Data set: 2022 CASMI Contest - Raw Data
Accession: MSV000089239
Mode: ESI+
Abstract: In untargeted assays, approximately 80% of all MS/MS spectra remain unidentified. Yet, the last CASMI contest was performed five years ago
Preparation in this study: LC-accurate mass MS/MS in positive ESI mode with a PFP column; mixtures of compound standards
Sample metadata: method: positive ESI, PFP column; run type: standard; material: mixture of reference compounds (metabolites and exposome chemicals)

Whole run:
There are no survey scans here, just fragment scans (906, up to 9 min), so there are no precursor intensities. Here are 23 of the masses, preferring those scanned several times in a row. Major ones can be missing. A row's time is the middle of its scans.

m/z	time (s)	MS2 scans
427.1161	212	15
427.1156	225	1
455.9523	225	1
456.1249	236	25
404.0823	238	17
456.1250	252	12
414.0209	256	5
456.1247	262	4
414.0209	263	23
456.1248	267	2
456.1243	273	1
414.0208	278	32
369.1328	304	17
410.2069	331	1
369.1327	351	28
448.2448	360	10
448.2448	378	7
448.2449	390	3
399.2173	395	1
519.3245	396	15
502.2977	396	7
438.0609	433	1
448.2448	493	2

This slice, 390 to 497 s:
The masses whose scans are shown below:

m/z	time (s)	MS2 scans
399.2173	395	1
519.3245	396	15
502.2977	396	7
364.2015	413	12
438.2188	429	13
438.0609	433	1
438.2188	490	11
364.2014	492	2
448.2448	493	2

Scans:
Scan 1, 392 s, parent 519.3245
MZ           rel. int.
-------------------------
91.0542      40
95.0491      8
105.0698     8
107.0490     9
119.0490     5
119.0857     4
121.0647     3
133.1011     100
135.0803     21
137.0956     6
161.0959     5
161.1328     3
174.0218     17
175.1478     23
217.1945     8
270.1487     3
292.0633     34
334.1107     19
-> Level 3: C29H43NO4S | [M+NH4]+ | Avasimibe or isomer | CC(C)c1cc(C(C)C)c(CC(=O)NS(=O)(=O)Oc2c(C(C)C)cccc2C(C)C)c(C(C)C)c1.
Assigned peaks:
- 91.0542 C7H7+
- 95.0491 C6H7O+
- 105.0698 C8H9+
- 107.0490 C7H7O+
- 119.0490 C8H7O+
- 119.0857 C9H11+
- 121.0647 C8H9O+
- 133.1011 C10H13+
- 135.0803 C9H11O+
- 137.0956 C9H13O+
- 161.0959 C11H13O+
- 161.1328 C12H17+
- 174.0218 C6H8NO3S+
- 175.1478 C13H19+
- 217.1945 C16H25+
- 292.0633 C14H14NO4S+
- 334.1107 C17H20NO4S+

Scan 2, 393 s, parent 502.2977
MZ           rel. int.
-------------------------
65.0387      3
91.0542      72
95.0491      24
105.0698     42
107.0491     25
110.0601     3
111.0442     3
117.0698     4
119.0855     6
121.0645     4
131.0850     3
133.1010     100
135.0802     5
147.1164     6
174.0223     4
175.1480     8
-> Elutes with scan 1, and together they fit one molecule, C29H43NO4S, as [M+NH4]+ there and [M+H]+ here. The ion is then C29H44NO4S+.
Assigned peaks:
- 91.0542 C7H7+
- 95.0491 C6H7O+
- 105.0698 C8H9+
- 107.0491 C7H7O+
- 119.0855 C9H11+
- 133.1010 C10H13+
- 135.0802 C9H11O+
- 147.1164 C11H15+
- 175.1480 C13H19+

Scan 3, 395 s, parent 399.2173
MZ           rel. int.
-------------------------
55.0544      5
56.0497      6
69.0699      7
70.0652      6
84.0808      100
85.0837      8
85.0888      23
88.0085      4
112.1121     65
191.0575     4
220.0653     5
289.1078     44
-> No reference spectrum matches. Ranked ion formulas (unconfirmed): C25H27N4O+, score 0.85. If right, neutral C25H26N4O, [M+H]+. Under C25H27N4O+: assigned ions: 289.1078 C17H13N4O+, 112.1121 C7H14N+, 84.0808 C5H10N+, 70.0652 C4H8N+, 69.0699 C5H9+, 56.0497 C3H6N+, 55.0544 C4H7+.

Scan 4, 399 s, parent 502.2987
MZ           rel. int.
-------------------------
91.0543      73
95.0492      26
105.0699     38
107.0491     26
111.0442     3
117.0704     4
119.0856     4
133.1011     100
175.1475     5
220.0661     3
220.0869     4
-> Appears at about the same time as scan 1, and the two masses fit one molecule, C29H43NO4S, as [M+NH4]+ there and [M+H]+ here. So this ion is probably C29H44NO4S+.
Assigned peaks:
- 91.0543 C7H7+
- 95.0492 C6H7O+
- 105.0699 C8H9+
- 107.0491 C7H7O+
- 133.1011 C10H13+
- 175.1475 C13H19+

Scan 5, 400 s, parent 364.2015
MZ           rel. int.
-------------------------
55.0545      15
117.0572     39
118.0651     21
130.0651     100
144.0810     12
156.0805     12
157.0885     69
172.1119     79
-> Level 2: Bucindolol | C22H25N3O2 | [M+H]+ | CC(C)(Cc1c[nH]c2ccccc12)NCC(O)COc1ccccc1C#N.
Assigned peaks:
- 55.0545 C4H7+
- 117.0572 C8H7N+•
- 130.0651 C9H8N+ indolylmethyl (quinolinium)
- 144.0810 C10H10N+
- 156.0805 C11H10N+
- 157.0885 C11H11N+•
- 172.1119 C12H14N+

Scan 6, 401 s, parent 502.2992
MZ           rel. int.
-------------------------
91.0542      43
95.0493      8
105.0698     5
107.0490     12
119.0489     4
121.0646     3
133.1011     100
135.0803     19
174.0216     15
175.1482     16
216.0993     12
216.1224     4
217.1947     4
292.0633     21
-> Elutes with scan 1, and the two masses fit one molecule, C29H43NO4S, as [M+NH4]+ there and [M+H]+ here. Tentative: Avasimibe (C29H43NO4S, [M+H]+), C(C)(C)c1cc(C(C)C)cc(C(C)C)c1CC(=O)NS(=O)(=O)Oc1c(C(C)C)cccc1C(C)C, or a close isomer.
Assigned peaks:
- 91.0542 C7H7+
- 95.0493 C6H7O+
- 105.0698 C8H9+
- 107.0490 C7H7O+
- 121.0646 C8H9O+
- 133.1011 C10H13+
- 135.0803 C9H11O+
- 174.0216 C6H8NO3S+
- 175.1482 C13H19+
- 217.1947 C16H25+
- 292.0633 C14H14NO4S+

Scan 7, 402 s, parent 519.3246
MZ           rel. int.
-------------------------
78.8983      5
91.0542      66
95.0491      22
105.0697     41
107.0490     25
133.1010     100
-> C29H43NO4S, seen as [M+NH4]+; assigned to Avasimibe, CC(C)c1cc(C(C)C)c(CC(=O)NS(=O)(=O)Oc2c(C(C)C)cccc2C(C)C)c(C(C)C)c1. (p = 0.98).
Assigned peaks:
- 91.0542 C7H7+ benzyl/tropylium
- 95.0491 C6H7O+
- 105.0697 C8H9+
- 107.0490 C7H7O+
- 133.1010 C10H13+
Candidates for C29H43NO4S [M+NH4]+, with the chance of each:
- Avasimibe, CC(C)c1cc(C(C)C)c(CC(=O)NS(=O)(=O)Oc2c(C(C)C)cccc2C(C)C)c(C(C)C)c1: 98%
- something else: 2%

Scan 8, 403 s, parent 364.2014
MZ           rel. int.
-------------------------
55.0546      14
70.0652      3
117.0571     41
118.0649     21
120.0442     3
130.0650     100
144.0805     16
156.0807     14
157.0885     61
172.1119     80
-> [M+H]+ of Bucindolol (C22H25N3O2); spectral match. c1ccc2c(CC(C)(C)NCC(O)COc3ccccc3C#N)c[nH]c2c1.
Assigned peaks:
- 55.0546 C4H7+
- 70.0652 C4H8N+
- 117.0571 C8H7N+•
- 120.0442 C7H6NO+
- 130.0650 C9H8N+ indolylmethyl (quinolinium)
- 144.0805 C10H10N+
- 156.0807 C11H10N+
- 157.0885 C11H11N+•
- 172.1119 C12H14N+

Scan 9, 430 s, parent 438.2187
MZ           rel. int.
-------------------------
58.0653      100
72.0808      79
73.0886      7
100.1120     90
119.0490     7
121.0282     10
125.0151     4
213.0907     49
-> [M+H]+ of C27H32ClNO2, probably Triparanol, CCN(CC)CCOc1ccc(C(O)(Cc2ccc(Cl)cc2)c2ccc(C)cc2)cc1. (p = 0.82). Likely class: Stilbenes.
Assigned peaks:
- 58.0653 C3H8N+
- 72.0808 C4H10N+
- 100.1120 C6H14N+
- 119.0490 C8H7O+
- 121.0282 C7H5O2+
- 125.0151 C7H6Cl+ chlorobenzyl
- 213.0907 C14H13O2+
Candidates for C27H32ClNO2 [M+H]+, with the chance of each:
- Triparanol, CCN(CC)CCOc1ccc(C(O)(Cc2ccc(Cl)cc2)c2ccc(C)cc2)cc1: 82%
- something else: 18%

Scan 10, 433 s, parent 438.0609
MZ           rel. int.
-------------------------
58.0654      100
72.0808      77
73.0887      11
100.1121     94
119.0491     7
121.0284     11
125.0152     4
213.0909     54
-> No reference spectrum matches. Ranked ion formulas (unconfirmed): C19H18Cl2N3O5+, score 0.15; C20H17NNaO7S+, score 0.14; C17H18N3O7P2+, score 0.12. By mass alone: 100.1121 C6H14N+, 72.0808 C4H10N+, 58.0654 C3H8N+.

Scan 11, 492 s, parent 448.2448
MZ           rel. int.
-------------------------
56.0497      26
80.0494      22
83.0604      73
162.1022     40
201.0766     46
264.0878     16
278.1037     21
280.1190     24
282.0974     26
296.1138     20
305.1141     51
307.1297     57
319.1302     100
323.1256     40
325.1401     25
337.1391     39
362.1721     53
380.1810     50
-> [M+H]+ of Palbociclib (C24H29N7O2); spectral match. CC(=O)c1c(C)c2cnc(Nc3ccc(N4CCNCC4)cn3)nc2n(C2CCCC2)c1=O.
Assigned peaks:
- 56.0497 C3H6N+
- 80.0494 C5H6N+
- 83.0604 C4H7N2+
- 162.1022 C9H12N3+
- 201.0766 C10H9N4O+
- 264.0878 C14H10N5O+
- 278.1037 C15H12N5O+
- 280.1190 C15H14N5O+
- 296.1138 C15H14N5O2+
- 305.1141 C16H13N6O+
- 307.1297 C16H15N6O+
- 319.1302 C17H15N6O+
- 323.1256 C16H15N6O2+
- 325.1401 C16H17N6O2+
- 362.1721 C19H20N7O+ (loss of C5H10O)

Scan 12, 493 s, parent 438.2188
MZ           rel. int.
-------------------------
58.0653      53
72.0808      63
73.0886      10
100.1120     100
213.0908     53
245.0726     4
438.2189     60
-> [M+H]+ of C27H32ClNO2, probably Triparanol, CCN(CC)CCOc1ccc(C(O)(Cc2ccc(Cl)cc2)c2ccc(C)cc2)cc1. (p = 0.82).
Assigned peaks:
- 58.0653 C3H8N+
- 72.0808 C4H10N+
- 100.1120 C6H14N+
- 213.0908 C14H13O2+
- 438.2189 precursor
Candidates for C27H32ClNO2 [M+H]+, with the chance of each:
- Triparanol, CCN(CC)CCOc1ccc(C(O)(Cc2ccc(Cl)cc2)c2ccc(C)cc2)cc1: 82%
- something else: 18%

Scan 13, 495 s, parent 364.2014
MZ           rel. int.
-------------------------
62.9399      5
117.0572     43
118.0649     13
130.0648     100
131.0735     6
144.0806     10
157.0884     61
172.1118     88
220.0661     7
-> Formula C22H25N3O2, ion [M+H]+. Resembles Bucindolol (c1cccc(OCC(O)CNC(C)(C)Cc2c[nH]c3ccccc23)c1C#N) but not peak for peak; possibly an isomer.
Assigned peaks:
- 117.0572 C8H7N+•
- 130.0648 C9H8N+
- 144.0806 C10H10N+
- 157.0884 C11H11N+•
- 172.1118 C12H14N+

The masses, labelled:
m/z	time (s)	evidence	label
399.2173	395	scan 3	unknown
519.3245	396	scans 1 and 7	Avasimibe, C29H43NO4S [M+NH4]+
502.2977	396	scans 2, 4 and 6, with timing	probably [M+H]+ of the molecule that gives 519.3245 (Avasimibe)
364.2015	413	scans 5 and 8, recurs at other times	putatively Bucindolol, C22H25N3O2 [M+H]+ (perhaps background, or a peak's tail)
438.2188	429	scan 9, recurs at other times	likely Triparanol, C27H32ClNO2 [M+H]+ (perhaps background, or a peak's tail)
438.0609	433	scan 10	unknown
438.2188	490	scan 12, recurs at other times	likely Triparanol, C27H32ClNO2 [M+H]+ (perhaps background, or a peak's tail)
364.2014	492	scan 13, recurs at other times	tentatively Bucindolol or an isomer, C22H25N3O2 [M+H]+ (perhaps background, or a peak's tail)
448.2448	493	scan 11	putatively Palbociclib, C24H29N7O2 [M+H]+

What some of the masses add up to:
- At 396 s, 2 masses probably come from one molecule, Avasimibe (C29H43NO4S): 519.3245 [M+NH4]+ and 502.2977 [M+H]+.